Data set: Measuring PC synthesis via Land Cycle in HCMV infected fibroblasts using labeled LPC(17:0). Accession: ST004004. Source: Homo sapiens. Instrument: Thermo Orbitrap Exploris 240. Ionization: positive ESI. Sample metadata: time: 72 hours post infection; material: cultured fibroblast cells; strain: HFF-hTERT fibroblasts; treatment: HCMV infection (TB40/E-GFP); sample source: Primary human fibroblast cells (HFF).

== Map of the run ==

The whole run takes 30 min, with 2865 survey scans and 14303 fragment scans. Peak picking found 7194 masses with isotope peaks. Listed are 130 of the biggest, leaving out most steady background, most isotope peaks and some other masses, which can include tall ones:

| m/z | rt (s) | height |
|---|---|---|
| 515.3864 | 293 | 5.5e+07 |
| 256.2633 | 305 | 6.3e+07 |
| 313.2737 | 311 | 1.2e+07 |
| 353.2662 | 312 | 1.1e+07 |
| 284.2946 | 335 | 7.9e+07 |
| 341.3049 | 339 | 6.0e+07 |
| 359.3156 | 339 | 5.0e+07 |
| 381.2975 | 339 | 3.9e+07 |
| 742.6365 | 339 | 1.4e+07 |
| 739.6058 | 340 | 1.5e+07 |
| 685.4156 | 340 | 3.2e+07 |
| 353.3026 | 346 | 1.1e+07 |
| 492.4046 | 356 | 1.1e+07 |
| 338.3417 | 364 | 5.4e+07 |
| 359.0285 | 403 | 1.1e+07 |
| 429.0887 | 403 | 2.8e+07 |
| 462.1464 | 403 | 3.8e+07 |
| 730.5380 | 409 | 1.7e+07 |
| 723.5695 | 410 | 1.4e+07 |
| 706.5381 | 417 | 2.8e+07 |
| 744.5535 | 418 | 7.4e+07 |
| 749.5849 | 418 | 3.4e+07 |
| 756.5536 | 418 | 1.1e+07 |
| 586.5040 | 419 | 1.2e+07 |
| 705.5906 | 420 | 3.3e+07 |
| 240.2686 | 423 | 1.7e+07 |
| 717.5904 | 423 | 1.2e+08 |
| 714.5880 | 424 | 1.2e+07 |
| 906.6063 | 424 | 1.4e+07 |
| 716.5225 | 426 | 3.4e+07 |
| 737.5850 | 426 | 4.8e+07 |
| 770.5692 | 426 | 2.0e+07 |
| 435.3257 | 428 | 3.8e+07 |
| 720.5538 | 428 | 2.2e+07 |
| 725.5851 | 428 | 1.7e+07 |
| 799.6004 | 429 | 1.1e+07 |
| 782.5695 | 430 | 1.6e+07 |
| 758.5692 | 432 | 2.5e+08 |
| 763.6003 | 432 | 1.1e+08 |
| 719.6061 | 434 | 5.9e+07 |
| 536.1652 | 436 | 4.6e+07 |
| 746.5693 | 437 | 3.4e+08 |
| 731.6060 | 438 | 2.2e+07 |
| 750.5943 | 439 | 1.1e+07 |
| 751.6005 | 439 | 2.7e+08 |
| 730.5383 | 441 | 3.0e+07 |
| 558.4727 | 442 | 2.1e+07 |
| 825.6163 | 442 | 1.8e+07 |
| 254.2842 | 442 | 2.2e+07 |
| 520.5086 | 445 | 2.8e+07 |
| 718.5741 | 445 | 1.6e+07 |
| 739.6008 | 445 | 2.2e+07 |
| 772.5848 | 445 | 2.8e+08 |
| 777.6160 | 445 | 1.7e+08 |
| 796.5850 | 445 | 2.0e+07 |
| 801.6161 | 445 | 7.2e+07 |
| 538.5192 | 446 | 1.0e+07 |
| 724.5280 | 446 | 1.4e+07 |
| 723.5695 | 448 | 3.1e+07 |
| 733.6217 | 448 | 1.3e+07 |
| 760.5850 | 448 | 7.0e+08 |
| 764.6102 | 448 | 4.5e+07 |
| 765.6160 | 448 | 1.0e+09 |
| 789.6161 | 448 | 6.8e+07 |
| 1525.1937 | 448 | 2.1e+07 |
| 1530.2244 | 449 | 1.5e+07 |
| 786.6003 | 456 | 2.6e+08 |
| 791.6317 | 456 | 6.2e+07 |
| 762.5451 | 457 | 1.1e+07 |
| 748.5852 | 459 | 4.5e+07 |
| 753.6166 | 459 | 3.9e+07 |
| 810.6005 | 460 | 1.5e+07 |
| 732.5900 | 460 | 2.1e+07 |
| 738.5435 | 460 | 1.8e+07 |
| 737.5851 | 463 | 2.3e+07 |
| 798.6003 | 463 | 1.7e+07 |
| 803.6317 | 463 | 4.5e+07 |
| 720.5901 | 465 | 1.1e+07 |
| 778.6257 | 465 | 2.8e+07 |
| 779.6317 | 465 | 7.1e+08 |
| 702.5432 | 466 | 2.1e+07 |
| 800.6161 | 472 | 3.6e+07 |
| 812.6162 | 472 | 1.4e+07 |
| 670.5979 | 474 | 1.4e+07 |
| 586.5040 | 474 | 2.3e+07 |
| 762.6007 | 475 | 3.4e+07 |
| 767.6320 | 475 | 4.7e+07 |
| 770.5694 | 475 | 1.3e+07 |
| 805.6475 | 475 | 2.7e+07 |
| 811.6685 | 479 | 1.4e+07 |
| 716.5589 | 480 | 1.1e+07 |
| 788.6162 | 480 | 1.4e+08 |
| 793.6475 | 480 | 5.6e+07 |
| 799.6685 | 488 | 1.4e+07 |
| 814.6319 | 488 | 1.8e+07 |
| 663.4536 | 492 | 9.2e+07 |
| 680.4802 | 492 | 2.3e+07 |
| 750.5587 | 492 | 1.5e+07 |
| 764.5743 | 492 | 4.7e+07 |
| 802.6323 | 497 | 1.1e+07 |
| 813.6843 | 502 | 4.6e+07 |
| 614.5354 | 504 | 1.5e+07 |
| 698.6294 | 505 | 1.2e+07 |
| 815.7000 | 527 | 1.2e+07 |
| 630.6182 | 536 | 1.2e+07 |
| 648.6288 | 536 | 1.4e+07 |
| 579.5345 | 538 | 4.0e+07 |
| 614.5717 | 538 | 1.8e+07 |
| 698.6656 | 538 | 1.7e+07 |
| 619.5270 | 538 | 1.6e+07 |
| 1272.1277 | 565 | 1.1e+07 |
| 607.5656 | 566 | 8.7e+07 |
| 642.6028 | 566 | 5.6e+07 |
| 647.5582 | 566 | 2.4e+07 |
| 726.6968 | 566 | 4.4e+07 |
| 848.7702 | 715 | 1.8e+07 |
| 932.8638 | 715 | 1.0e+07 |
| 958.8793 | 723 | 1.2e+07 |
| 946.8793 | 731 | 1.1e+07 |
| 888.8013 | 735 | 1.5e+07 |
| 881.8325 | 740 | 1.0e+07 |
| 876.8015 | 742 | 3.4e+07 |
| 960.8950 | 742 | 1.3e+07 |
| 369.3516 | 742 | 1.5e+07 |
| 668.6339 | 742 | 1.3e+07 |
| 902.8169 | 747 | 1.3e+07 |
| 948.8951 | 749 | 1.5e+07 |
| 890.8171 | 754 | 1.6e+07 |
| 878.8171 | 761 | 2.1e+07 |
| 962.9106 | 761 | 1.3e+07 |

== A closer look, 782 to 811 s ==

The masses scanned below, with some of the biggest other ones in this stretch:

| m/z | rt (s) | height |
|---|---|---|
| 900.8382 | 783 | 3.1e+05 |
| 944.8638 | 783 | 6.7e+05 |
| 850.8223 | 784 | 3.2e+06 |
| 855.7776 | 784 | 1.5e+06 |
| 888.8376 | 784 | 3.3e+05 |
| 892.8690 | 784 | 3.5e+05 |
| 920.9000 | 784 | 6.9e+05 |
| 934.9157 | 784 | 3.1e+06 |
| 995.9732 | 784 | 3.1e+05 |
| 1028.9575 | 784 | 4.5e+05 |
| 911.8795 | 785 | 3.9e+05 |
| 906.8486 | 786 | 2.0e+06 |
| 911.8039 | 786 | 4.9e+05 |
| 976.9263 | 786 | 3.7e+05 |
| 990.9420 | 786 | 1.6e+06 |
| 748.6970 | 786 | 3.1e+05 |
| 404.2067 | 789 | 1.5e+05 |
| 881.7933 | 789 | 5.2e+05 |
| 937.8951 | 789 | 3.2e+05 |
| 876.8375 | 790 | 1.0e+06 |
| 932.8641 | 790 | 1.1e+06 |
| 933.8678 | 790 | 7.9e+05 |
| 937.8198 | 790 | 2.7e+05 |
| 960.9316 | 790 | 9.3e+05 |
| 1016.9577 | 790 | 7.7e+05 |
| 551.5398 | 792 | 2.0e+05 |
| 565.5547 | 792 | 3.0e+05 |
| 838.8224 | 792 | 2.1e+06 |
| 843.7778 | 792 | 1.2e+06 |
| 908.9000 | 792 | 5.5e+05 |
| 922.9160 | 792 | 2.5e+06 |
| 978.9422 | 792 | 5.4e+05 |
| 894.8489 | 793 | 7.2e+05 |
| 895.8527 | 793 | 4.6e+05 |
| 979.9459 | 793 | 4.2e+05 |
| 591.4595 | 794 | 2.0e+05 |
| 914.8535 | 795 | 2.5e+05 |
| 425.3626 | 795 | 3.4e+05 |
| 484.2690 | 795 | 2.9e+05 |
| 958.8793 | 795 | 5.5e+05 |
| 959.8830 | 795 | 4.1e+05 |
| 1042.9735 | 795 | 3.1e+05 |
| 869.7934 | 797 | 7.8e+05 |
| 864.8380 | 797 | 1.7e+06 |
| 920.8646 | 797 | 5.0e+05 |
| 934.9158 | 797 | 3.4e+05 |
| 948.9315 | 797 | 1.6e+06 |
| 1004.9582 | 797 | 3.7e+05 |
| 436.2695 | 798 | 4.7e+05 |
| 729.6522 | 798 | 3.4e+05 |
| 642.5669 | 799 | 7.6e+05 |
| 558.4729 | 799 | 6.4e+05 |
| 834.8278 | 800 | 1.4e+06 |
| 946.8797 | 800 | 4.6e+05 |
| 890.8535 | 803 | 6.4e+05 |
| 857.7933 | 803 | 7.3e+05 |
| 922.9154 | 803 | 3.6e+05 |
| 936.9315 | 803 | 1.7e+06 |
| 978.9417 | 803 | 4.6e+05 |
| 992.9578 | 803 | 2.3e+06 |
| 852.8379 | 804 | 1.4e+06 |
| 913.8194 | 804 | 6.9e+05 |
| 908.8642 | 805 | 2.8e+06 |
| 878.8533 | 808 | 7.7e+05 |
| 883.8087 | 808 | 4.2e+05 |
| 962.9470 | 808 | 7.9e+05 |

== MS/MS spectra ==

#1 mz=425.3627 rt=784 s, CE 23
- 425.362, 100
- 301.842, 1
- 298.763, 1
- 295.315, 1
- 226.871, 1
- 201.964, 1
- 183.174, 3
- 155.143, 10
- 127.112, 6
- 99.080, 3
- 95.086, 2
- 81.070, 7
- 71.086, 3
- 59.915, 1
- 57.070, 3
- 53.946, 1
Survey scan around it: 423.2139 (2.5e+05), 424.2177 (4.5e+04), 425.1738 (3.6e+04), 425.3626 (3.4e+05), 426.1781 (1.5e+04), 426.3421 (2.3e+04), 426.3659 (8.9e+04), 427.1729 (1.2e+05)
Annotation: The ion is C26H49O4+. May be an in-source fragment. Confidence 1.00.
Annotated peaks: 57.070 = C4H9+; 71.086 = C5H11+; 81.070 = C6H9+; 95.086 = C7H11+; 99.080 = C6H11O+; 127.112 = C8H15O+; 155.143 = C10H19O+; 183.174 = C12H23O+; 425.362 = C26H49O4+ precursor

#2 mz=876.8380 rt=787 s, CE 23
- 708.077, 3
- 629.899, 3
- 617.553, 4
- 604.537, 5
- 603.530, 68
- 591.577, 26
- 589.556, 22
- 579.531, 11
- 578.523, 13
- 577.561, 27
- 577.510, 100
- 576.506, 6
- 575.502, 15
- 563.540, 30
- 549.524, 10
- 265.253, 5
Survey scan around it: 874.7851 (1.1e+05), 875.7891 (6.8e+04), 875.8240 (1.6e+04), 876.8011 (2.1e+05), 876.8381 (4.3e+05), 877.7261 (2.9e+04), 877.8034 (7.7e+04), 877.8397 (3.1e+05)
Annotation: Tentative composition C56H110NO5+. This ion alone may not settle the call.

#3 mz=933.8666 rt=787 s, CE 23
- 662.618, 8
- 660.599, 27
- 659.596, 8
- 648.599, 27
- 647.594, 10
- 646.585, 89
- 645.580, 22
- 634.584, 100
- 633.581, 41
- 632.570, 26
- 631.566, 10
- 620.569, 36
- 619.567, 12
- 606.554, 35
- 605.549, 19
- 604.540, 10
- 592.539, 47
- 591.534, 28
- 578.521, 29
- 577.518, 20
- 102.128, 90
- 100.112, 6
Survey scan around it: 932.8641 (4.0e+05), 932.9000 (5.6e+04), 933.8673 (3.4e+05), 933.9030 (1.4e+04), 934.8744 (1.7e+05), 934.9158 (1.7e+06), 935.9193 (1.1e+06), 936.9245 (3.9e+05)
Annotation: The ion is C59H114NO6+. What was isolated is the M+1 isotope of that ion.

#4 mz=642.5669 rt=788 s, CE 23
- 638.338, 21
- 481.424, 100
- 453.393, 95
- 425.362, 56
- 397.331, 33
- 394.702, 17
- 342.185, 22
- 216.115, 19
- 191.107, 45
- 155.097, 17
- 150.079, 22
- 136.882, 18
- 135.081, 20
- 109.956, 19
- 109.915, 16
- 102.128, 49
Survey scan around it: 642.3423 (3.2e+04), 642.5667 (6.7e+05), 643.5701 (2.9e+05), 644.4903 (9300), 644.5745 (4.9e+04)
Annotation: The ion is C38H76NO6+. Confidence 1.00. Likely class: Glycerolipids.
Annotated peaks: 135.081 = C9H11O+; 191.107 = C12H15O2+; 216.115 = C14H16O2+•; 397.331 = C24H45O4+; 425.362 = C26H49O4+; 453.393 = C28H53O4+; 481.424 = C30H57O4+

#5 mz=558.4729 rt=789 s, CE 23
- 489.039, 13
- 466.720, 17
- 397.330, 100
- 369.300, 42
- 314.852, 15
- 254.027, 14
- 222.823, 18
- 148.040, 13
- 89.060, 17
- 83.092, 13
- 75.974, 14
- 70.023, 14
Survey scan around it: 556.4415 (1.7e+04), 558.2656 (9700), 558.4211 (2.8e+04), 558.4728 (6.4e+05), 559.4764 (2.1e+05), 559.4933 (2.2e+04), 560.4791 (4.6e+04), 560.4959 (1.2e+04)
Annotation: Tentative composition C32H64NO6+.
Annotated peaks: 369.300 = C22H41O4+; 397.330 = C24H45O4+

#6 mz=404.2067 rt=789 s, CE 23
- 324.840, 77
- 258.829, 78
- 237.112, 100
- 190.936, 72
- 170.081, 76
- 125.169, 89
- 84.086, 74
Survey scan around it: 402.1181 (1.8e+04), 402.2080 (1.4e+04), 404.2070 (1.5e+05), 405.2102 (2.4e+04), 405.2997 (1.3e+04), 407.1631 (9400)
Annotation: Tentative composition C22H30NO6+. This ion alone may not settle the call. Some main peaks are unassigned, so the spectrum may be mixed.

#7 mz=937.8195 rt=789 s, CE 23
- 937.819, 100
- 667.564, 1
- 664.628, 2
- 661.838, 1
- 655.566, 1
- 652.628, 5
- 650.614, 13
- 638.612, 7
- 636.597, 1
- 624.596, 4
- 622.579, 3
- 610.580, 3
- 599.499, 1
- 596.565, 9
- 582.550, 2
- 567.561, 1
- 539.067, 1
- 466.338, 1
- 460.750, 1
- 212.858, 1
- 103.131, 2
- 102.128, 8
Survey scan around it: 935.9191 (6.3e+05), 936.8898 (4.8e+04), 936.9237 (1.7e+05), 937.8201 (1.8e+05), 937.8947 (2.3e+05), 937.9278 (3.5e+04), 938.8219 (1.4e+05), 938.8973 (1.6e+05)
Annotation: The ion is C59H110NaO6+. This ion alone may not settle the call. The spectrum may be mixed.

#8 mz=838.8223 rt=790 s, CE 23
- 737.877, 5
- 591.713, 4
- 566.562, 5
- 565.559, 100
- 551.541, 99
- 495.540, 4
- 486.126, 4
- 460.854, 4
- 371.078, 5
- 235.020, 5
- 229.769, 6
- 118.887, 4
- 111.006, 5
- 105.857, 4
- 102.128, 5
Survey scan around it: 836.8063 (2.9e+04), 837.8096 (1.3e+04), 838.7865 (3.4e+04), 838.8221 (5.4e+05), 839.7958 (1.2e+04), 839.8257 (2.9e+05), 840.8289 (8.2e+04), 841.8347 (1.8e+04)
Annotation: Tentative composition C53H108NO5+.

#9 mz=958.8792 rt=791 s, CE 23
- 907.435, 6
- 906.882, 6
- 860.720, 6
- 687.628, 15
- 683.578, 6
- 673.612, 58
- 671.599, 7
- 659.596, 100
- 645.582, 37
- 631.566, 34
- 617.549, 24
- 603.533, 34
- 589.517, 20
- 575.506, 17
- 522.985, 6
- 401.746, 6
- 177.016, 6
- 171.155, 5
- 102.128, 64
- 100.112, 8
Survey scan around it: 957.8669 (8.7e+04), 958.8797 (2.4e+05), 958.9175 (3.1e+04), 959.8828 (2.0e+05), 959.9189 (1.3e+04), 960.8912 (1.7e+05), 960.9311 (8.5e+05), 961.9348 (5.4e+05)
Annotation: Tentative composition C61H116NO6+. Confidence 0.87. Likely class: Glycerolipids. This scan alone may not settle the call.
Annotated peaks: 603.533 = C39H71O4+; 617.549 = C40H73O4+; 631.566 = C41H75O4+; 645.582 = C42H77O4+; 659.596 = C43H79O4+; 671.599 = C44H79O4+; 673.612 = C44H81O4+; 687.628 = C45H83O4+

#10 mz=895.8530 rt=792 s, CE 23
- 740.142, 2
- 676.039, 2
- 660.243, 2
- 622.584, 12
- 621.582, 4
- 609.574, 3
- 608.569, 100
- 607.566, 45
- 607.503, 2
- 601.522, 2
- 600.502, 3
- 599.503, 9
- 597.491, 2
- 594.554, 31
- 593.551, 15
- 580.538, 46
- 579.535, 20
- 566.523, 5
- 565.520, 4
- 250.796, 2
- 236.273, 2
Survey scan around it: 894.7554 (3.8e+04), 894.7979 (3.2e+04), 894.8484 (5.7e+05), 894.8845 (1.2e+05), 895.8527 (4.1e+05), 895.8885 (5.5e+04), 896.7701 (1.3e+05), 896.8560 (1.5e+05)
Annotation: The ion is C56H112NO6+. What was isolated is the M+1 isotope of that ion.

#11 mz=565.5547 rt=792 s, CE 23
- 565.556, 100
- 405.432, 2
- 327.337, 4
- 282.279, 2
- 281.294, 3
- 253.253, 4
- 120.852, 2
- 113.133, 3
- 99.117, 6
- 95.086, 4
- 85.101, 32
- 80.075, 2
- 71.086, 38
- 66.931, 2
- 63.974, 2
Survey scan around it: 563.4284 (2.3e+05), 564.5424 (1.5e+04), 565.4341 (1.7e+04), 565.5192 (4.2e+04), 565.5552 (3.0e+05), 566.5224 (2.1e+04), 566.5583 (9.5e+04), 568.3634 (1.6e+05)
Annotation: Formula candidates: C37H73O3+, score 0.72. If right, neutral C37H72O3, [M+H]+. Assuming C37H73O3+: assigned ions: 253.253 C17H33O+, 113.133 C8H17+, 99.117 C7H15+, 95.086 C7H11+, 85.101 C6H13+, 71.086 C5H11+. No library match.

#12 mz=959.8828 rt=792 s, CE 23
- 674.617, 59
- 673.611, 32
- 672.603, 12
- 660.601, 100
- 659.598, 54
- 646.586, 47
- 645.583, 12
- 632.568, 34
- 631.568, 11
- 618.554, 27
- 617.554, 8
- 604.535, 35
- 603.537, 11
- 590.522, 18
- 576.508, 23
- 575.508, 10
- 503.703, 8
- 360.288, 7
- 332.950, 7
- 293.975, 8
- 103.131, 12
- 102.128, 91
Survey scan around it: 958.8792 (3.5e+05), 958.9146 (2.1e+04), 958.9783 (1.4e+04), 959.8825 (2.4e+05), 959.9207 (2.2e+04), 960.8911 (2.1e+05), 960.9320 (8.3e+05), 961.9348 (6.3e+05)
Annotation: The ion is C61H116NO6+. What was isolated is the M+1 isotope of that ion.

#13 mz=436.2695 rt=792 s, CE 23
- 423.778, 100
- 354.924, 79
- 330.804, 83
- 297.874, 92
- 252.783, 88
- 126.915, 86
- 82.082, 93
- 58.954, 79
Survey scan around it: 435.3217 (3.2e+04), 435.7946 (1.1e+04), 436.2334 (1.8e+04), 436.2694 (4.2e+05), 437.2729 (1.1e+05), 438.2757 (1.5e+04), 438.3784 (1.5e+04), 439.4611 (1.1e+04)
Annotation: Tentative composition C24H38NO6+. This scan alone may not settle the call. Some main peaks are unassigned, so the spectrum may be mixed.

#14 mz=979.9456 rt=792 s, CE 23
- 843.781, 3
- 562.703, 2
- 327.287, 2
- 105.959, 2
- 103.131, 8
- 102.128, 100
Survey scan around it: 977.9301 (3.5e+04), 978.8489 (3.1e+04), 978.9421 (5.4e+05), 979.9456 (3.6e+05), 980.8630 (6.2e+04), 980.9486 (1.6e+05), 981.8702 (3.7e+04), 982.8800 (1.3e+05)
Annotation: Tentative composition C62H124NO6+. What was isolated is the M+1 isotope of that ion. Confidence 0.83.

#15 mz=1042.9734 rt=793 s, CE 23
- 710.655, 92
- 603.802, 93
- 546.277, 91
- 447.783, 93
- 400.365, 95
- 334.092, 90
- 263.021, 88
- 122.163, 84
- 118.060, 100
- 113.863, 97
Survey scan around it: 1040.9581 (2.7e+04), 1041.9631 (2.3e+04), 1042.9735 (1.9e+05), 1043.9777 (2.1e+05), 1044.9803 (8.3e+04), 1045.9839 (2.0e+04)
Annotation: Tentative composition C67H128NO6+. This scan alone may not settle the call. Some main peaks are unassigned, so the spectrum may be mixed.

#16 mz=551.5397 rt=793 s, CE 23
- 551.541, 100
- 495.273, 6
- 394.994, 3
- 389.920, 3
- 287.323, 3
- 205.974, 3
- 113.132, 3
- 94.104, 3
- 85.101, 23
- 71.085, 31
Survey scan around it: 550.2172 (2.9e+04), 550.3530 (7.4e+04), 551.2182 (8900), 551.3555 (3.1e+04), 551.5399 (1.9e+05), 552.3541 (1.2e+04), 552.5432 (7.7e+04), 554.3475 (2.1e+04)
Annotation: Appears at about the same time as scan 8, whose fragments include this mass, so it may be a piece formed before the scan. From this scan alone: Formula candidates: C36H71O3+, score 0.85. If right, neutral C36H70O3, [M+H]+. Assuming C36H71O3+: fragments: 113.132 C8H17+, 85.101 C6H13+, 71.085 C5H11+. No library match.

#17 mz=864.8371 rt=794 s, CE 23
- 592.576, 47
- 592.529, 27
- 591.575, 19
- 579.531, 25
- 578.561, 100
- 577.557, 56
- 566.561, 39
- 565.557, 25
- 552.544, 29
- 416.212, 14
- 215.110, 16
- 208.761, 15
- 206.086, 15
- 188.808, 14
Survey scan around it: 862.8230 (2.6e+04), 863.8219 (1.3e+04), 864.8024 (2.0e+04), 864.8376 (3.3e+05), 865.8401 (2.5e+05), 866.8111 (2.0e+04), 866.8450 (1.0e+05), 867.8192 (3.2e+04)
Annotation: Tentative composition C55H110NO5+.

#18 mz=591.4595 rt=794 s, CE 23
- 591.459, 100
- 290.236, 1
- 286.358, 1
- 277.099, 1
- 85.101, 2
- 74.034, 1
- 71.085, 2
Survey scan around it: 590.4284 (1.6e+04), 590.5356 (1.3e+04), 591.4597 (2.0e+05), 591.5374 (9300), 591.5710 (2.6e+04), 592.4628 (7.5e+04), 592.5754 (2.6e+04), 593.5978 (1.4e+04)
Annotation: Tentative composition C34H64NaO6+.
Annotated peaks: 71.085 = C5H11+; 85.101 = C6H13+; 591.459 = C34H64NaO6+ precursor

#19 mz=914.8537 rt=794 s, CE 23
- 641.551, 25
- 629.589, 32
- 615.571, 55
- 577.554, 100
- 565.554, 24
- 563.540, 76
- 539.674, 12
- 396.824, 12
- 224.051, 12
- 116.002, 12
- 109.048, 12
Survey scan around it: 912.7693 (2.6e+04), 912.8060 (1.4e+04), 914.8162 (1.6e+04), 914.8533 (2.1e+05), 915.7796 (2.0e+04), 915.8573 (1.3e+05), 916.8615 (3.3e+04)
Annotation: Tentative composition C59H112NO5+.
Annotated peaks: 563.540 = C37H71O3+; 565.554 = C37H73O3+; 577.554 = C38H73O3+; 615.571 = C41H75O3+

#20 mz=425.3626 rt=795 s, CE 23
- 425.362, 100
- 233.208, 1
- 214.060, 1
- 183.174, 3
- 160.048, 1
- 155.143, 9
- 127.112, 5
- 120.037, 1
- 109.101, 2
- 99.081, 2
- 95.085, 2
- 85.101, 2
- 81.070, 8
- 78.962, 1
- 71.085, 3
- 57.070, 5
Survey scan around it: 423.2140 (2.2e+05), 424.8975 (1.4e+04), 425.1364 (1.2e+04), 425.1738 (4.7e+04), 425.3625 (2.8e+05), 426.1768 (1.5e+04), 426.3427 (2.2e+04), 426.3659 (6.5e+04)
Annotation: The ion is C26H49O4+. May be an in-source fragment. Confidence 1.00.
Annotated peaks: 57.070 = C4H9+; 71.085 = C5H11+; 81.070 = C6H9+; 85.101 = C6H13+; 95.085 = C7H11+; 99.081 = C6H11O+; 109.101 = C8H13+; 127.112 = C8H15O+; 155.143 = C10H19O+; 183.174 = C12H23O+; 425.362 = C26H49O4+ precursor

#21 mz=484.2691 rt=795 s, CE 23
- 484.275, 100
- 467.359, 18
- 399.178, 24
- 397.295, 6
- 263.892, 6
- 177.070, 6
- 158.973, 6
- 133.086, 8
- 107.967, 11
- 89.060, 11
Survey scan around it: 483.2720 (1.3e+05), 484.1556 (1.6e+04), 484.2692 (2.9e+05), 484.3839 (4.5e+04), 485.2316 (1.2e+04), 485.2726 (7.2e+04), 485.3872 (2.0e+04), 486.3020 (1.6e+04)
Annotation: No confident formula. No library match.

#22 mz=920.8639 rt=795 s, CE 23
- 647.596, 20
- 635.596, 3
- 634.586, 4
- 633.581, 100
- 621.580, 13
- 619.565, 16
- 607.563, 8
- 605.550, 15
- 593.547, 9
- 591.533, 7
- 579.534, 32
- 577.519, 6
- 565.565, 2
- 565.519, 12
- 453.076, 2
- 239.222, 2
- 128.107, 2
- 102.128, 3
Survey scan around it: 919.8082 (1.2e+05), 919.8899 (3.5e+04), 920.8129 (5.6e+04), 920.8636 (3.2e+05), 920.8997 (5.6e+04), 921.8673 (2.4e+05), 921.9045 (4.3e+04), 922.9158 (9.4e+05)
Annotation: Level 3: TG 55:1 | C58H110O6 | [M+NH4]+.
Annotated peaks: 565.519 = C36H69O4+; 577.519 = C37H69O4+; 579.534 = C37H71O4+; 591.533 = C38H71O4+; 605.550 = C39H73O4+; 619.565 = C40H75O4+; 621.580 = C40H77O4+; 633.581 = C41H77O4+; 647.596 = C42H79O4+

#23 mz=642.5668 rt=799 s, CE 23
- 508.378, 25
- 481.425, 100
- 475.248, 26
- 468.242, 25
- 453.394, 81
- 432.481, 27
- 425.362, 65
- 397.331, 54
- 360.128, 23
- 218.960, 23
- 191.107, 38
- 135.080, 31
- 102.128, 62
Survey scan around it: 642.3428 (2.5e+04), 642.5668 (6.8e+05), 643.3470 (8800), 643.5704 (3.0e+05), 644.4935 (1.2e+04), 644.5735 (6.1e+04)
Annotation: The ion is C38H76NO6+. Confidence 1.00. Likely class: Glycerolipids.
Annotated peaks: 135.080 = C9H11O+; 191.107 = C12H15O2+; 397.331 = C24H45O4+; 425.362 = C26H49O4+; 453.394 = C28H53O4+; 481.425 = C30H57O4+

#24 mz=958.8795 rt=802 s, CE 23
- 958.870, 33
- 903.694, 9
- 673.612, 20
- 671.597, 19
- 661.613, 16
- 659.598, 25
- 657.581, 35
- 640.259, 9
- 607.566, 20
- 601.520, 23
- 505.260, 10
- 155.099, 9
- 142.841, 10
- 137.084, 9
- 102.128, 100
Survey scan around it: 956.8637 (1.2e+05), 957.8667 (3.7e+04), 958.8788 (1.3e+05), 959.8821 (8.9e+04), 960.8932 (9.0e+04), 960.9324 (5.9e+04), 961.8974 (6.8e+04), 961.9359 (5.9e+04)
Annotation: The ion is C61H116NO6+. Confidence 0.98. Likely class: Glycerolipids.
Annotated peaks: 601.520 = C39H69O4+; 607.566 = C39H75O4+; 657.581 = C43H77O4+; 659.598 = C43H79O4+; 661.613 = C43H81O4+; 671.597 = C44H79O4+; 673.612 = C44H81O4+; 958.870 = C61H116NO6+ precursor

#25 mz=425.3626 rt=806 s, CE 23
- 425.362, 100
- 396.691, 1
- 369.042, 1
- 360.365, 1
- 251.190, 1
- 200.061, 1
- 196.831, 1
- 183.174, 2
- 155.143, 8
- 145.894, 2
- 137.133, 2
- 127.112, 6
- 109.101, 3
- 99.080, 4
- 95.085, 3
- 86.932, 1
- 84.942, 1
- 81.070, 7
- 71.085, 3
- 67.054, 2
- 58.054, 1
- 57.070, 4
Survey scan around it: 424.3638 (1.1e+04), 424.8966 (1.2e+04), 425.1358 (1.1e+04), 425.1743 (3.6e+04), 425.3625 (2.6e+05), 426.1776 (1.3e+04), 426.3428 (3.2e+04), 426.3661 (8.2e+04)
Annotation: The ion is C26H49O4+. May be an in-source fragment. Confidence 1.00.
Annotated peaks: 57.070 = C4H9+; 67.054 = C5H7+; 71.085 = C5H11+; 81.070 = C6H9+; 95.085 = C7H11+; 99.080 = C6H11O+; 109.101 = C8H13+; 127.112 = C8H15O+; 137.133 = C10H17+; 155.143 = C10H19O+; 183.174 = C12H23O+; 425.362 = C26H49O4+ precursor

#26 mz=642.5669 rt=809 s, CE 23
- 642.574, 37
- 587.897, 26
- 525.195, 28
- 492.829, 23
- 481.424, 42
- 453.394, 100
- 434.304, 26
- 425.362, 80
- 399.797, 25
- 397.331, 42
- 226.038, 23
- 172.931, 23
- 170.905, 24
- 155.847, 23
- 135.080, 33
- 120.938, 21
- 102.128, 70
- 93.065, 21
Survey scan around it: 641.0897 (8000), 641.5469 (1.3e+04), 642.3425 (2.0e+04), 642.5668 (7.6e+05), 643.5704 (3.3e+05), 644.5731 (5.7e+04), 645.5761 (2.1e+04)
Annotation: The ion is C38H76NO6+. Confidence 1.00.
Annotated peaks: 135.080 = C9H11O+; 397.331 = C24H45O4+; 425.362 = C26H49O4+; 453.394 = C28H53O4+; 481.424 = C30H57O4+; 642.574 = C38H76NO6+ precursor

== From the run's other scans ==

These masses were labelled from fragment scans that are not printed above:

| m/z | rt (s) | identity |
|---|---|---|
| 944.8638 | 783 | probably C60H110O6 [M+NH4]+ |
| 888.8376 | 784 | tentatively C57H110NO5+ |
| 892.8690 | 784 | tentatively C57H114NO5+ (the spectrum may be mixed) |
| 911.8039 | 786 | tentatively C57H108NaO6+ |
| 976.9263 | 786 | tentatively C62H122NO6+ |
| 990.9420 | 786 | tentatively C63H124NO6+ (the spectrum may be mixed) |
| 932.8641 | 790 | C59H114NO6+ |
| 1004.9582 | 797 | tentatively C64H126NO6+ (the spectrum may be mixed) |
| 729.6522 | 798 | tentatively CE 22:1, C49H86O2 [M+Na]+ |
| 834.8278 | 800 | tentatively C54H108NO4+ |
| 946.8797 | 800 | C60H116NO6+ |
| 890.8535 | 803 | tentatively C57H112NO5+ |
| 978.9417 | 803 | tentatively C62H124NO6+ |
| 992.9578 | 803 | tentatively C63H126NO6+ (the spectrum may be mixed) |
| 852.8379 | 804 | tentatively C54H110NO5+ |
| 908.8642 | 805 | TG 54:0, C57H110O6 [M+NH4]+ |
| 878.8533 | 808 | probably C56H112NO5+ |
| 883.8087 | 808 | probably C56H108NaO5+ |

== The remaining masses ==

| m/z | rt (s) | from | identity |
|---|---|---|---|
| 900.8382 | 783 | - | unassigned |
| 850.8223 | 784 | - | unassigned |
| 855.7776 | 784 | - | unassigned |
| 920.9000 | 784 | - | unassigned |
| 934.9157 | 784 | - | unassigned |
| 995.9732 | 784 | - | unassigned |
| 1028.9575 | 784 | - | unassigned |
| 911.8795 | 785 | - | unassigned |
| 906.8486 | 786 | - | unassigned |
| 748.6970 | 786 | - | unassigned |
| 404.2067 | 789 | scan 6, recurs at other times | tentatively C22H30NO6+ (the spectrum may be mixed) (perhaps background, or a peak's tail) |
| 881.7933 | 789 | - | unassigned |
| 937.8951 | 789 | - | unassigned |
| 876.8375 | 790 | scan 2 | tentatively C56H110NO5+ |
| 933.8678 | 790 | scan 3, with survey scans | probably an isotope peak of 932.8641 |
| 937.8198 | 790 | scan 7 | probably C59H110NaO6+ (the spectrum may be mixed) |
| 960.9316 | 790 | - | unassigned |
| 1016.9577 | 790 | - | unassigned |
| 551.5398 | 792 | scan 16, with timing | probably an in-source fragment of the molecule that gives 838.8224 (tentatively C53H108NO5+) |
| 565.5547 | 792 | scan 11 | unassigned |
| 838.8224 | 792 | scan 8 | tentatively C53H108NO5+ |
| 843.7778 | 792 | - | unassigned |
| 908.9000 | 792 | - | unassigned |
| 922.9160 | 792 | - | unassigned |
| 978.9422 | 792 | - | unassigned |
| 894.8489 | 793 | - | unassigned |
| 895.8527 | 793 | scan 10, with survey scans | probably an isotope peak of 894.8489 |
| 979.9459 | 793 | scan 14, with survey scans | probably an isotope peak of 978.9422 |
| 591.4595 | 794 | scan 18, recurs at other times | tentatively C34H64NaO6+ (perhaps background, or a peak's tail) |
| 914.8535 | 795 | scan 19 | tentatively C59H112NO5+ |
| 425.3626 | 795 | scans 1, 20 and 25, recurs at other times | C26H49O4+ (perhaps background, or a peak's tail) |
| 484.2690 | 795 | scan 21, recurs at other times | unassigned (perhaps background, or a peak's tail) |
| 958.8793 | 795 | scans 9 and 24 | tentatively C61H116NO6+ |
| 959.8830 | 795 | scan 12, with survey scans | probably an isotope peak of 958.8793 |
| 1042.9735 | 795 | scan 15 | tentatively C67H128NO6+ (the spectrum may be mixed) |
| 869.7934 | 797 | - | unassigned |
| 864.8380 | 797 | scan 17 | tentatively C55H110NO5+ |
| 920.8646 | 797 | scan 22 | TG 55:1, C58H110O6 [M+NH4]+ |
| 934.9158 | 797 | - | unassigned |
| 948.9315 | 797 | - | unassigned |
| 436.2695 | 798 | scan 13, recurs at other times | tentatively C24H38NO6+ (the spectrum may be mixed) (perhaps background, or a peak's tail) |
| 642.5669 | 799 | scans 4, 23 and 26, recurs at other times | C38H76NO6+ (perhaps background, or a peak's tail) |
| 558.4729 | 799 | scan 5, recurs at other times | tentatively C32H64NO6+ (perhaps background, or a peak's tail) |
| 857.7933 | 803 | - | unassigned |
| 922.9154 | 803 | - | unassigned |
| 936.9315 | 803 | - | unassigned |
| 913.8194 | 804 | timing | probably [M+Na]+ of the molecule that gives 908.8642 (TG 54:0) |
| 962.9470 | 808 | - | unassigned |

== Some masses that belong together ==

- At 805 s, 2 masses probably come from one molecule, TG 54:0 (C57H110O6): 908.8642 [M+NH4]+ and 913.8194 [M+Na]+.